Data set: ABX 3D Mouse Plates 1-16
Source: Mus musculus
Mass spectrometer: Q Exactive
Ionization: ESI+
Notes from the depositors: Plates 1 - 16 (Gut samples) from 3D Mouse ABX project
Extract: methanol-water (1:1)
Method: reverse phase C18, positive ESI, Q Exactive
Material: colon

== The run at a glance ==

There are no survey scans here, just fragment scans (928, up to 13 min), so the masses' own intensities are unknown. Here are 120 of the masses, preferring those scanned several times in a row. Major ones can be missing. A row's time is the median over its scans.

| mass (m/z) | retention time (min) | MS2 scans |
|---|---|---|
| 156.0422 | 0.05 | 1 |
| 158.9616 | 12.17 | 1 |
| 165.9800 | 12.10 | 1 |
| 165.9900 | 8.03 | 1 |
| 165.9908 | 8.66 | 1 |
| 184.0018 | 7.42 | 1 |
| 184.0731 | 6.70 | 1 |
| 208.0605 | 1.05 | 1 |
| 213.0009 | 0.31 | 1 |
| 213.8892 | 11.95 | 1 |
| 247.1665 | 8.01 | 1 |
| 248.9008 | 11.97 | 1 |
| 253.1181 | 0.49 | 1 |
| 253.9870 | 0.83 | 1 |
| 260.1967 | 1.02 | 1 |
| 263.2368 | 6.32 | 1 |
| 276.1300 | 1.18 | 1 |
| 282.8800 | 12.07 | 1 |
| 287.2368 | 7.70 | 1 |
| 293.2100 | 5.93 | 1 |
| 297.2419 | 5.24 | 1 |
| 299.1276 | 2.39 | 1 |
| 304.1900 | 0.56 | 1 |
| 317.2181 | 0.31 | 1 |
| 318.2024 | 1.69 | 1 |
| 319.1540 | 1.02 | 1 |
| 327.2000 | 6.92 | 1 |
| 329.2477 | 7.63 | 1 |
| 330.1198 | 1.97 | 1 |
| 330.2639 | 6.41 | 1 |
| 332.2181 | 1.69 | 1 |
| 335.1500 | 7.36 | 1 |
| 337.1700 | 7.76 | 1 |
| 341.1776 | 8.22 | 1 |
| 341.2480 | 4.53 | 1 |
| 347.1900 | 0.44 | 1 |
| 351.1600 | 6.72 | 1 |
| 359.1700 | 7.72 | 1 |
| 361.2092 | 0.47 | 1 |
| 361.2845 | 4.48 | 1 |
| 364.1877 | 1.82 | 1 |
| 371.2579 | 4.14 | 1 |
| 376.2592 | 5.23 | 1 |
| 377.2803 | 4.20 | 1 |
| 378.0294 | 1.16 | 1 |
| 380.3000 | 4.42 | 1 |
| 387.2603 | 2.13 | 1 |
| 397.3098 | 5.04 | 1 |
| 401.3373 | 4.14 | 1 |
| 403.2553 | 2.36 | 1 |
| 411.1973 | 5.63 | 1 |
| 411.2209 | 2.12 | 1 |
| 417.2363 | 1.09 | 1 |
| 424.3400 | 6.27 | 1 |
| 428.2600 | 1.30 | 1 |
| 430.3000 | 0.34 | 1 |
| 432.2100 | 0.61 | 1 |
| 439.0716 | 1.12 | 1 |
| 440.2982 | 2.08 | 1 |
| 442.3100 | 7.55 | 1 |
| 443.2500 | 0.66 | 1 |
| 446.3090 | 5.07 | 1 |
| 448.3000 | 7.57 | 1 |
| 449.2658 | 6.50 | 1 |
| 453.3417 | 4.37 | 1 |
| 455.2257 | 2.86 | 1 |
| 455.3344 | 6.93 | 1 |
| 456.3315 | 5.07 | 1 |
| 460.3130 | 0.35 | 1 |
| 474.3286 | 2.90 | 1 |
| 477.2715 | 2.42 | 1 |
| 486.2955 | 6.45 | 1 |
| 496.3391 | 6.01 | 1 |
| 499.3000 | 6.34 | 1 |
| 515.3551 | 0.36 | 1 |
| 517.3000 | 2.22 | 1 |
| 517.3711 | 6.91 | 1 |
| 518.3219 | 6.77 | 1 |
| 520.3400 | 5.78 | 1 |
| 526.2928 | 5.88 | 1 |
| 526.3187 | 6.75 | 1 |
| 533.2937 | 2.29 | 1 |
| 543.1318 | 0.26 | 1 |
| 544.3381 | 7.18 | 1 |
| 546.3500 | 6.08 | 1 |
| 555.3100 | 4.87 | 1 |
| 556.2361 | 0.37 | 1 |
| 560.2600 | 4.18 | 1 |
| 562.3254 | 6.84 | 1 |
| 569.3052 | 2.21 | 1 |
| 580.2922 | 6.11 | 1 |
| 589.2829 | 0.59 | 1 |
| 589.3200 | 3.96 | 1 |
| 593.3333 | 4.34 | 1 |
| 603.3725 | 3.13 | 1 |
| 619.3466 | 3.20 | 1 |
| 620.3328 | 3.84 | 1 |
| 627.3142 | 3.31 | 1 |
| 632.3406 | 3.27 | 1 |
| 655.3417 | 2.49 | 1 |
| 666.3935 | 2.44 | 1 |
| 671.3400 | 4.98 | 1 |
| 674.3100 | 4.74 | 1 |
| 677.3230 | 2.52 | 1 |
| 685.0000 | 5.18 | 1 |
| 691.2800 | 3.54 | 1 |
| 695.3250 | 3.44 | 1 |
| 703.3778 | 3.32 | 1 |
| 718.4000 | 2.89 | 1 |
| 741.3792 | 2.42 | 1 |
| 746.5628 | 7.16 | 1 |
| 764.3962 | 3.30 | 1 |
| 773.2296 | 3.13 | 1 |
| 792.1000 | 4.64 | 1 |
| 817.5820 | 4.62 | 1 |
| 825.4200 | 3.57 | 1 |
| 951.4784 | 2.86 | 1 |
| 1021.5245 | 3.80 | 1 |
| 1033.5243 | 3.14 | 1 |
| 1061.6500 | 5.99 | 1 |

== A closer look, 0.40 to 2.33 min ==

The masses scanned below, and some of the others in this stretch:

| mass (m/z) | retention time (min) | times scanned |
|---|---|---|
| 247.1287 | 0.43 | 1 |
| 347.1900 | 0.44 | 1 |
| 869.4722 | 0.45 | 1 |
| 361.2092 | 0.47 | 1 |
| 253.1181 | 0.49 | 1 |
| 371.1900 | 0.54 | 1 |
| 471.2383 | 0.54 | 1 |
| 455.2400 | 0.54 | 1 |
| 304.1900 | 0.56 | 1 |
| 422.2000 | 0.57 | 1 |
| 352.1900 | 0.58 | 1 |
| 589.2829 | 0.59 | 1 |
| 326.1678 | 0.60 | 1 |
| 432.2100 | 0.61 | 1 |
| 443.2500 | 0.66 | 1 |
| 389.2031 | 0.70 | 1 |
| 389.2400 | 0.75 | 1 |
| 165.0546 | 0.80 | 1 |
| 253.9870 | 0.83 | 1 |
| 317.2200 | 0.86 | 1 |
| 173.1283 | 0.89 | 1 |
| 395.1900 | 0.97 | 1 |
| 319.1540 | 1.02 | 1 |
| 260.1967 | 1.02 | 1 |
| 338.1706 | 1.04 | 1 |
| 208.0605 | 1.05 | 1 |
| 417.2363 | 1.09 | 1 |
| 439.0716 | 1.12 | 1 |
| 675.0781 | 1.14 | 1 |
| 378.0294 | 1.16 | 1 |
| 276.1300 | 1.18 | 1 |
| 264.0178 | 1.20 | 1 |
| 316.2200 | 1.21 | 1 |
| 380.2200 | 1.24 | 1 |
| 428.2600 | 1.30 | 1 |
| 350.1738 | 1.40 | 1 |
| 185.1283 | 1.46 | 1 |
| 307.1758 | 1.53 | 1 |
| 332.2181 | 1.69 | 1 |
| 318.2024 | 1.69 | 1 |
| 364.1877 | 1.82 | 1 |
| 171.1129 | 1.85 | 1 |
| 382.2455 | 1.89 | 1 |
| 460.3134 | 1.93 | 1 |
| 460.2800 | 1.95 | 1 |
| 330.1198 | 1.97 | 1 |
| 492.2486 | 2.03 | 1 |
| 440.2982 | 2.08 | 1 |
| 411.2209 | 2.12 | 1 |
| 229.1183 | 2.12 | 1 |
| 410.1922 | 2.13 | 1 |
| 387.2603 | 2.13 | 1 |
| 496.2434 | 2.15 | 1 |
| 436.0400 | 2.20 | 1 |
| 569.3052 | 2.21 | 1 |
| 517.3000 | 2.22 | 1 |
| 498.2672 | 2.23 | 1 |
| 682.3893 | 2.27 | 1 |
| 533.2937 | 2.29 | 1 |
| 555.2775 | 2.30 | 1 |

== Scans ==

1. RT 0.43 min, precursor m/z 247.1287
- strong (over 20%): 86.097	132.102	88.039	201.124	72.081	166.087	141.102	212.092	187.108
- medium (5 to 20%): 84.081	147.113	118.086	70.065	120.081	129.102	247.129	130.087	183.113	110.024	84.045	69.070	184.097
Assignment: Putatively aspartylleucine (C10H18N2O5, [M+H]+): CC(C)CC(NC(=O)C(N)CC(=O)O)C(=O)O Stereochemistry is not determined. (Organic acids and derivatives > Carboxylic acids and derivatives).
Peak formulas, by exact mass:
247.129 = C10H19N2O5+ (precursor)
212.092 = C10H14NO4+ loss of H2O + NH3
201.124 = C9H17N2O3+ loss of CH2O2
187.108 = C8H15N2O3+ loss of C2H4O2
184.097 = C9H14NO3+ loss of CH5NO2
183.113 = C9H15N2O2+ loss of CH2O2 + H2O
166.087 = C9H12NO2+
141.102 = C7H13N2O+
132.102 = C6H14NO2+
129.102 = C6H13N2O+
120.081 = C8H10N+
110.024 = C5H4NO2+
88.039 = C3H6NO2+
86.097 = C5H12N+
84.081 = C5H10N+
84.045 = C4H6NO+
72.081 = C4H10N+
70.065 = C4H8N+
69.070 = C5H9+

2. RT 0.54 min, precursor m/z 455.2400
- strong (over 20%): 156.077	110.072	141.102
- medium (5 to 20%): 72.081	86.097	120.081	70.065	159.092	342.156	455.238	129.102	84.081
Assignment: Ion C23H31N6O4+, likely [M+H]+ of C23H30N6O4; structure open. Estimated probability 1.00. Likely class: Polypeptides.
Peak formulas, by exact mass:
455.238 = C23H31N6O4+ (precursor)
342.156 = C17H20N5O3+
159.092 = C10H11N2+
156.077 = C6H10N3O2+
141.102 = C7H13N2O+
129.102 = C6H13N2O+
120.081 = C8H10N+
110.072 = C5H8N3+
86.097 = C5H12N+
84.081 = C5H10N+
72.081 = C4H10N+
70.065 = C4H8N+
Possible structures for C23H30N6O4 [M+H]+ (probability):
CCC(C)C(N)C(=O)NC(Cc1c[nH]c2ccccc12)C(=O)NC(Cc1cnc[nH]1)C(=O)O: 0.49
CC(C)CC(N)C(=O)NC(Cc1c[nH]c2ccccc12)C(=O)NC(Cc1cnc[nH]1)C(=O)O: 0.10
not listed: 0.41

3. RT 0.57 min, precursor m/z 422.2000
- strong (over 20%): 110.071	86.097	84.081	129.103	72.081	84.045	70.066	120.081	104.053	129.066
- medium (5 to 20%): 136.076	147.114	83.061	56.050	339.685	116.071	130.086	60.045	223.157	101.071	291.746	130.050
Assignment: The ion is C17H29N5NaO6+. Another ion of the same compound would help confirm this. Estimated probability 0.91.
Peak formulas, by exact mass:
223.157 = C11H19N4O+
136.076 = C8H10NO+
130.086 = C6H12NO2+
130.050 = C5H8NO3+
129.103 = C6H13N2O+
129.066 = C5H9N2O2+
120.081 = C8H10N+
116.071 = C5H10NO2+
110.071 = C5H8N3+
101.071 = C4H9N2O+
86.097 = C5H12N+
84.081 = C5H10N+
84.045 = C4H6NO+
83.061 = C4H7N2+
72.081 = C4H10N+
70.066 = C4H8N+
60.045 = C2H6NO+
56.050 = C3H6N+

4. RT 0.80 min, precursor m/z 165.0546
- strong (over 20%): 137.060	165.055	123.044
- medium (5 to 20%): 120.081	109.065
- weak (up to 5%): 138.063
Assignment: The ion is best explained as C9H9O3+.
Peak formulas, by exact mass:
165.055 = C9H9O3+ (precursor)
137.060 = C8H9O2+ loss of CO
123.044 = C7H7O2+ loss of C2H2O
109.065 = C7H9O+ loss of C2O2

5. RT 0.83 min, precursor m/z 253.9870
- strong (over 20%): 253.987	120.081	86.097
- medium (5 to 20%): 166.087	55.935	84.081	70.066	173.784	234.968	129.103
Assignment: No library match. No formula scored well.

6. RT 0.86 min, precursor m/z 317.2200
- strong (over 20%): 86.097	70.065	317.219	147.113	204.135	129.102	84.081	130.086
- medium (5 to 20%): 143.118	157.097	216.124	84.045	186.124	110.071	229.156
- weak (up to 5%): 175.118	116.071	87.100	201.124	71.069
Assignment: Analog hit: isoleucylisoleucyllysine | CCC(C)C(N)C(=O)NC(C(=O)NC(CCCCN)C(=O)O)C(C)CC | [M+H]+ | delta -56.0626 | -C4H8. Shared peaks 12, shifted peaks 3. Formula C14H28N4O4, [M+H]+. Treat the relationship as a lead only.
Peak formulas, by exact mass:
317.219 = C14H29N4O4+ (precursor)
204.135 = C8H18N3O3+
186.124 = C8H16N3O2+
147.113 = C6H15N2O2+
143.118 = C7H15N2O+
130.086 = C6H12NO2+
129.102 = C6H13N2O+
116.071 = C5H10NO2+
110.071 = C5H8N3+
86.097 = C5H12N+
84.081 = C5H10N+
84.045 = C4H6NO+
70.065 = C4H8N+

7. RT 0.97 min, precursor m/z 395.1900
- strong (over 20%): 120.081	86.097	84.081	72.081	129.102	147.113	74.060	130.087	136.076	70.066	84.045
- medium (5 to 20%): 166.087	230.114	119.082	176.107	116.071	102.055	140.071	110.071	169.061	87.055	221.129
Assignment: Ion C18H27N4O6+, likely [M+H]+ of C18H26N4O6; structure open. Estimated probability 0.91.
Peak formulas, by exact mass:
230.114 = C9H16N3O4+
221.129 = C12H17N2O2+
176.107 = C11H14NO+
169.061 = C7H9N2O3+
166.087 = C9H12NO2+
147.113 = C6H15N2O2+
140.071 = C7H10NO2+
136.076 = C8H10NO+
130.087 = C6H12NO2+
129.102 = C6H13N2O+
120.081 = C8H10N+
119.082 = C4H11N2O2+
116.071 = C5H10NO2+
110.071 = C5H8N3+
102.055 = C4H8NO2+
87.055 = C3H7N2O+
86.097 = C5H12N+
84.081 = C5H10N+
84.045 = C4H6NO+
74.060 = C3H8NO+
72.081 = C4H10N+
70.066 = C4H8N+
Possible structures for C18H26N4O6 [M+H]+ (probability):
Val-Asn-Tyr, CC(C)C(N)C(=O)NC(CC(N)=O)C(=O)NC(Cc1ccc(O)cc1)C(=O)O: 0.21
not listed: 0.79

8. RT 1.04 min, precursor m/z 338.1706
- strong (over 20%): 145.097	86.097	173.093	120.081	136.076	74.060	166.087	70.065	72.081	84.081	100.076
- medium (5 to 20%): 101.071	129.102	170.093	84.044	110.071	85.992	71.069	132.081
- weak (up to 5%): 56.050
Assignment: Tentatively Thr-Ala-Phe, CC(NC(=O)C(N)C(C)O)C(=O)NC(Cc1ccccc1)C(=O)O or a related isomer (C16H23N3O5, [M+H]+). Estimated probability 0.52.
Peak formulas, by exact mass:
173.093 = C7H13N2O3+
170.093 = C7H12N3O2+
166.087 = C9H12NO2+
145.097 = C6H13N2O2+
136.076 = C8H10NO+
132.081 = C9H10N+
129.102 = C6H13N2O+
120.081 = C8H10N+
110.071 = C5H8N3+
101.071 = C4H9N2O+
100.076 = C5H10NO+
86.097 = C5H12N+
84.081 = C5H10N+
84.044 = C4H6NO+
74.060 = C3H8NO+
72.081 = C4H10N+
70.065 = C4H8N+
56.050 = C3H6N+
Possible structures for C16H23N3O5 [M+H]+ (probability):
Thr-Ala-Phe, CC(NC(=O)C(N)C(C)O)C(=O)NC(Cc1ccccc1)C(=O)O: 0.27
Ala-Thr-Phe, CC(N)C(=O)NC(C(=O)NC(Cc1ccccc1)C(=O)O)C(C)O: 0.05
not listed: 0.68

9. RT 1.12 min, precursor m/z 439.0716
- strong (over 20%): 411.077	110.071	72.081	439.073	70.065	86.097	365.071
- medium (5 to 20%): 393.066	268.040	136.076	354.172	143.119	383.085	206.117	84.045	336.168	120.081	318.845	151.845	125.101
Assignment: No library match. Tentative formulas, best first: C22H17Cl2N4O2+ 0.25. Losses from the precursor: CO to 411.077, CH2O2 to 393.066, C2H2O3 to 365.071. Fragments with one fitting formula: 143.119 C7H15N2O+, 136.076 C8H10NO+, 120.081 C8H10N+, 110.071 C5H8N3+, 86.097 C5H12N+, 84.045 C4H6NO+, 72.081 C4H10N+, 70.065 C4H8N+. Possible markers: 110.071 (histidine immonium), 86.097 (leucine or isoleucine immonium), 70.065 (proline immonium).

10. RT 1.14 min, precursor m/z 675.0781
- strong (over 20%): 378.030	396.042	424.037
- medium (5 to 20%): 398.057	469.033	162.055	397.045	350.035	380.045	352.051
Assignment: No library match. Tentative formulas, best first: C24H23N2O21+ 0.10.

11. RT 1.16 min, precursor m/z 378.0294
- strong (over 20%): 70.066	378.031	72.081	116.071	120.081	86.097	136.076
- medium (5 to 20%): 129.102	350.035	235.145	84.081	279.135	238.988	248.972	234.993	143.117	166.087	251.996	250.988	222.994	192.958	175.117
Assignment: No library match. Tentative formulas, best first: C12H12NO13+ 0.61; C18H14Cl2NO4+ 0.10. Under C12H12NO13+: fragments: 350.035 C11H12NO12+, 70.066 C4H8N+. Losses from the precursor: CO to 350.035.

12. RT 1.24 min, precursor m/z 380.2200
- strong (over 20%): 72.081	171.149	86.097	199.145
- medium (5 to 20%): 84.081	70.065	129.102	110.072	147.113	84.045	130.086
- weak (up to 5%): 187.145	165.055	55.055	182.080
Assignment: Tentatively Val-Val-Tyr, CC(C)C(N)C(=O)NC(C(=O)NC(Cc1ccc(O)cc1)C(=O)O)C(C)C or a related isomer (C19H29N3O5, [M+H]+). Estimated probability 0.70. Likely class: Polypeptides.
Peak formulas, by exact mass:
199.145 = C10H19N2O2+
187.145 = C9H19N2O2+
171.149 = C9H19N2O+
165.055 = C9H9O3+
147.113 = C6H15N2O2+
130.086 = C6H12NO2+
129.102 = C6H13N2O+
110.072 = C5H8N3+
86.097 = C5H12N+
84.081 = C5H10N+
84.045 = C4H6NO+
72.081 = C4H10N+
70.065 = C4H8N+
55.055 = C4H7+

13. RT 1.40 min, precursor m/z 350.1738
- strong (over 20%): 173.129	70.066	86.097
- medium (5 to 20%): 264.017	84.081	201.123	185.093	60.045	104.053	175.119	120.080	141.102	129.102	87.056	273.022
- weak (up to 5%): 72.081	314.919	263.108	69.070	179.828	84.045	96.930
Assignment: Ion C14H28N3O5S+, likely [M+H]+ of C14H27N3O5S; structure open. Estimated probability 0.96. Likely class: Carboxylic acids and derivatives.
Peak formulas, by exact mass:
201.123 = C9H17N2O3+
185.093 = C8H13N2O3+
173.129 = C8H17N2O2+
141.102 = C7H13N2O+
129.102 = C6H13N2O+
120.080 = C8H10N+
104.053 = C4H10NS+
87.056 = C3H7N2O+
86.097 = C5H12N+
84.081 = C5H10N+
84.045 = C4H6NO+
72.081 = C4H10N+
70.066 = C4H8N+
69.070 = C5H9+
60.045 = C2H6NO+

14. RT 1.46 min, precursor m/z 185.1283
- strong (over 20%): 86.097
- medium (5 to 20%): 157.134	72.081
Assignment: The ion is C9H17N2O2+. Estimated probability 1.00. Likely class: Carboxylic acids and derivatives.
Peak formulas, by exact mass:
157.134 = C8H17N2O+ loss of CO
86.097 = C5H12N+ loss of C4H5NO2
72.081 = C4H10N+

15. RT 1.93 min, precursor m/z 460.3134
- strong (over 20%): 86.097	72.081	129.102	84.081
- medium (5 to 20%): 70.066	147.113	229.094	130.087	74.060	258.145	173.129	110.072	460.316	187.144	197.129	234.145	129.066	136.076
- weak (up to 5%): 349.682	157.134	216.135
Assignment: Ion C21H42N5O6+, likely [M+H]+ of C21H41N5O6; structure open. Estimated probability 0.88. Likely class: Polypeptides.
Peak formulas, by exact mass:
460.316 = C21H42N5O6+ (precursor)
258.145 = C11H20N3O4+
234.145 = C9H20N3O4+
229.094 = C8H13N4O4+
216.135 = C9H18N3O3+
197.129 = C10H17N2O2+
187.144 = C9H19N2O2+
173.129 = C8H17N2O2+
157.134 = C8H17N2O+
147.113 = C6H15N2O2+
136.076 = C8H10NO+
130.087 = C6H12NO2+
129.102 = C6H13N2O+
129.066 = C5H9N2O2+
110.072 = C5H8N3+
86.097 = C5H12N+
84.081 = C5H10N+
74.060 = C3H8NO+
72.081 = C4H10N+
70.066 = C4H8N+
Possible structures for C21H41N5O6 [M+H]+ (probability):
CC(C)CC(N)C(=O)NC(C(=O)NC(C(=O)NC(CCCCN)C(=O)O)C(C)C)C(C)O (in silico): 0.06
CC(C)CC(NC(=O)C(NC(=O)C(N)C(C)C)C(C)O)C(=O)NC(CCCCN)C(=O)O (in silico): 0.04
not listed: 0.90

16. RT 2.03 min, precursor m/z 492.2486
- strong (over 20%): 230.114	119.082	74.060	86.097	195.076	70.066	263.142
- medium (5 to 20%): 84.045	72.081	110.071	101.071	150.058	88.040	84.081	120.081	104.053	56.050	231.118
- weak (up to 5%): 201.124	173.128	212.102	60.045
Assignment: Ion C20H38N5O7S+, likely [M+H]+ of C20H37N5O7S; structure open. Estimated probability 0.98.
Peak formulas, by exact mass:
230.114 = C9H16N3O4+
201.124 = C9H17N2O3+
195.076 = C9H11N2O3+
173.128 = C8H17N2O2+
150.058 = C5H12NO2S+
120.081 = C8H10N+
119.082 = C4H11N2O2+
110.071 = C5H8N3+
104.053 = C4H10NS+
101.071 = C4H9N2O+
88.040 = C3H6NO2+
86.097 = C5H12N+
84.081 = C5H10N+
84.045 = C4H6NO+
74.060 = C3H8NO+
72.081 = C4H10N+
70.066 = C4H8N+
60.045 = C2H6NO+
56.050 = C3H6N+
Possible structures for C20H37N5O7S [M+H]+ (probability):
CSCCC(NC(=O)C(CC(C)C)NC(=O)C(CCC(N)=O)NC(=O)C(N)C(C)O)C(=O)O (in silico): 0.11
CCC(C)C(NC(=O)C(CCC(N)=O)NC(=O)C(N)C(C)O)C(=O)NC(CCSC)C(=O)O (in silico): 0.07
not listed: 0.82

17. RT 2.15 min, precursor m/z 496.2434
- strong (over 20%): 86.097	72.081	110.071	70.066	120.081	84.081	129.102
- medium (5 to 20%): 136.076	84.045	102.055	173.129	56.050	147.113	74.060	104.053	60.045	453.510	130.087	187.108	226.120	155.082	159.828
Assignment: Ion formula probably C19H38N5O8S+. Another ion of the same compound would help confirm this. Estimated probability 0.87.
Peak formulas, by exact mass:
187.108 = C8H15N2O3+
173.129 = C8H17N2O2+
155.082 = C7H11N2O2+
147.113 = C6H15N2O2+
136.076 = C8H10NO+
130.087 = C6H12NO2+
129.102 = C6H13N2O+
120.081 = C8H10N+
110.071 = C5H8N3+
104.053 = C4H10NS+
102.055 = C4H8NO2+
86.097 = C5H12N+
84.081 = C5H10N+
84.045 = C4H6NO+
74.060 = C3H8NO+
72.081 = C4H10N+
70.066 = C4H8N+
60.045 = C2H6NO+
56.050 = C3H6N+

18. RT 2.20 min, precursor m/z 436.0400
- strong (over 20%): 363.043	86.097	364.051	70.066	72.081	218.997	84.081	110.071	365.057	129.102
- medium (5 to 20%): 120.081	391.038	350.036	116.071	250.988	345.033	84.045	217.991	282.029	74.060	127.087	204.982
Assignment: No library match. No formula scored well. Fragments with one fitting formula: 129.102 C6H13N2O+, 127.087 C6H11N2O+, 120.081 C8H10N+, 116.071 C5H10NO2+, 110.071 C5H8N3+, 86.097 C5H12N+, 84.081 C5H10N+, 84.045 C4H6NO+, 74.060 C3H8NO+, 72.081 C4H10N+, 70.066 C4H8N+. Possible markers: 120.081 (phenylalanine immonium), 110.071 (histidine immonium), 86.097 (leucine or isoleucine immonium).

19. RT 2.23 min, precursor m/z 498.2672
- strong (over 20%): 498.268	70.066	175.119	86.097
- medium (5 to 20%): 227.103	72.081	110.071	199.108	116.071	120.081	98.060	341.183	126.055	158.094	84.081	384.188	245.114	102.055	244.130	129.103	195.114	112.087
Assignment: Ion C21H36N7O7+, likely [M+H]+ of C21H35N7O7; structure open. Estimated probability 0.91. Likely class: Polypeptides.
Peak formulas, by exact mass:
498.268 = C21H36N7O7+ (precursor)
384.188 = C16H26N5O6+
341.183 = C15H25N4O5+
227.103 = C10H15N2O4+
199.108 = C9H15N2O3+
195.114 = C10H15N2O2+
175.119 = C6H15N4O2+
129.103 = C6H13N2O+
126.055 = C6H8NO2+
120.081 = C8H10N+
116.071 = C5H10NO2+
112.087 = C5H10N3+
110.071 = C5H8N3+
102.055 = C4H8NO2+
98.060 = C5H8NO+
86.097 = C5H12N+
84.081 = C5H10N+
72.081 = C4H10N+
70.066 = C4H8N+

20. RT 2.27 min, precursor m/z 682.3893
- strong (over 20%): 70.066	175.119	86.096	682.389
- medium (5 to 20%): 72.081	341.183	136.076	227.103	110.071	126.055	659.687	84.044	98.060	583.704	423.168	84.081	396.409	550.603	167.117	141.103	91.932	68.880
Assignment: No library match. No formula scored well. Fragments with one fitting formula: 141.103 C7H13N2O+, 136.076 C8H10NO+, 126.055 C6H8NO2+, 110.071 C5H8N3+, 86.096 C5H12N+, 84.081 C5H10N+, 84.044 C4H6NO+, 72.081 C4H10N+, 70.066 C4H8N+. Possible markers: 86.096 (leucine or isoleucine immonium), 70.066 (proline immonium).

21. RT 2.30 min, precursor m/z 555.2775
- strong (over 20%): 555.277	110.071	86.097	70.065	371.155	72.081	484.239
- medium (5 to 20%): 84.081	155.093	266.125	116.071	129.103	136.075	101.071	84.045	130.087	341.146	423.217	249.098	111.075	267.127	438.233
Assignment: The ion is C24H39N6O9+. Another ion of the same compound would help confirm this. Estimated probability 0.91.
Peak formulas, by exact mass:
555.277 = C24H39N6O9+ (precursor)
484.239 = C21H34N5O8+ loss of C3H5NO
341.146 = C14H21N4O6+
155.093 = C6H11N4O+
136.075 = C8H10NO+
130.087 = C6H12NO2+
129.103 = C6H13N2O+
116.071 = C5H10NO2+
110.071 = C5H8N3+
101.071 = C4H9N2O+
86.097 = C5H12N+
84.081 = C5H10N+
84.045 = C4H6NO+
72.081 = C4H10N+
70.065 = C4H8N+

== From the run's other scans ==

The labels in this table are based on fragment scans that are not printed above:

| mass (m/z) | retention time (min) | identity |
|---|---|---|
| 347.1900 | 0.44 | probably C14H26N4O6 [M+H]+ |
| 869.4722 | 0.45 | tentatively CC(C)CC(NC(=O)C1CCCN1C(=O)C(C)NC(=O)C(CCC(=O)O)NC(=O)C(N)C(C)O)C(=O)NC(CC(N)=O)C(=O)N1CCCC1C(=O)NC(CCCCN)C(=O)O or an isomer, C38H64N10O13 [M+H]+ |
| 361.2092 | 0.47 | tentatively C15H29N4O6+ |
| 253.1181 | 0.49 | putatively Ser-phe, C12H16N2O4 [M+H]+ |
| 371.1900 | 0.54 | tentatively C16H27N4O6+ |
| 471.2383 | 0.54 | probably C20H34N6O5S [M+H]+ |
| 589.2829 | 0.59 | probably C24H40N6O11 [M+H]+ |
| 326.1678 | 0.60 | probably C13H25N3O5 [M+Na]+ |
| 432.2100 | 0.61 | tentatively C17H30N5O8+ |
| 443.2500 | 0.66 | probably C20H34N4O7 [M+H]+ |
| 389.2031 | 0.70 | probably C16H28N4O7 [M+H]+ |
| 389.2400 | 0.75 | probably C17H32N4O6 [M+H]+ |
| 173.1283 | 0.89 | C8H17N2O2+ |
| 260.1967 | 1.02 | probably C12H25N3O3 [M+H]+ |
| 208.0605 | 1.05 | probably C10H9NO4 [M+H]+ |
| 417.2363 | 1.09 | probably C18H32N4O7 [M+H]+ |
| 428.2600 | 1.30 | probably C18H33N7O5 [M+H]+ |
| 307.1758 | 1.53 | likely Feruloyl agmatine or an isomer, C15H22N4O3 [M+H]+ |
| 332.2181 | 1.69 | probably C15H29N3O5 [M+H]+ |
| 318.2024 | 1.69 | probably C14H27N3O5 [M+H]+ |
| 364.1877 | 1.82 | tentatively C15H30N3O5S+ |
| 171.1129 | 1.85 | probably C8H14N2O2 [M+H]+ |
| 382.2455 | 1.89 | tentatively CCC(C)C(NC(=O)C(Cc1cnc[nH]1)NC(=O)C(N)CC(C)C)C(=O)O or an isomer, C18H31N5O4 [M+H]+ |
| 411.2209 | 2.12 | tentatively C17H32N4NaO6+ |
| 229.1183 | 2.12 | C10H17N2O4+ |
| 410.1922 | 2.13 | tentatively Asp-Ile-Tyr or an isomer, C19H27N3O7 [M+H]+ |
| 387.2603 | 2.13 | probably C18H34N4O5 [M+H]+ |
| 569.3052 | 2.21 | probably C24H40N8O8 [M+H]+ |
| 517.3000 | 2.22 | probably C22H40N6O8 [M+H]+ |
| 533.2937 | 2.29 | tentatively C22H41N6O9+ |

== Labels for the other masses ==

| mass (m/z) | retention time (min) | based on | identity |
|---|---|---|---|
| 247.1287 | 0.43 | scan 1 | putatively aspartylleucine or an isomer, C10H18N2O5 [M+H]+ |
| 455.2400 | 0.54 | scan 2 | probably C23H30N6O4 [M+H]+ |
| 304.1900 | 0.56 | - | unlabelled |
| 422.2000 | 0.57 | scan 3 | probably C17H29N5NaO6+ |
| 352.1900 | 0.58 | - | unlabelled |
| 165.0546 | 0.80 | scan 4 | C9H9O3+ |
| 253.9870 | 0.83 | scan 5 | unlabelled |
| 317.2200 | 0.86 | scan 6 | probably C14H28N4O4 [M+H]+ |
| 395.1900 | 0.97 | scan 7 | probably C18H26N4O6 [M+H]+ |
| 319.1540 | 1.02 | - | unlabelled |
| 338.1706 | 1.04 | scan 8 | tentatively Thr-Ala-Phe or an isomer, C16H23N3O5 [M+H]+ |
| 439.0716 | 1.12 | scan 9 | unlabelled |
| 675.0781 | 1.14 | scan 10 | unlabelled |
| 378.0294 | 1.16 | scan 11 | unlabelled |
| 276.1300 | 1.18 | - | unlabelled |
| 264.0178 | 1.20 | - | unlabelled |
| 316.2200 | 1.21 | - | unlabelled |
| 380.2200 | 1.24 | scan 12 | tentatively Val-Val-Tyr or an isomer, C19H29N3O5 [M+H]+ |
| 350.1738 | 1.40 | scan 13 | probably C14H27N3O5S [M+H]+ |
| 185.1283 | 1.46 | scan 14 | C9H17N2O2+ |
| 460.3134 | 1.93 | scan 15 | probably C21H41N5O6 [M+H]+ |
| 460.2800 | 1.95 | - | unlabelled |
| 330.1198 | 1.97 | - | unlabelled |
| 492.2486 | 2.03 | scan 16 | probably C20H37N5O7S [M+H]+ |
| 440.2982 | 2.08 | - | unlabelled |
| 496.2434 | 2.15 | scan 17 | tentatively C19H38N5O8S+ |
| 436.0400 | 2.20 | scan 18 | unlabelled |
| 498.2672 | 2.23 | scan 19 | probably C21H35N7O7 [M+H]+ |
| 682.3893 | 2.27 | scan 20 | unlabelled |
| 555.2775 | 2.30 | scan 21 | probably C24H39N6O9+ |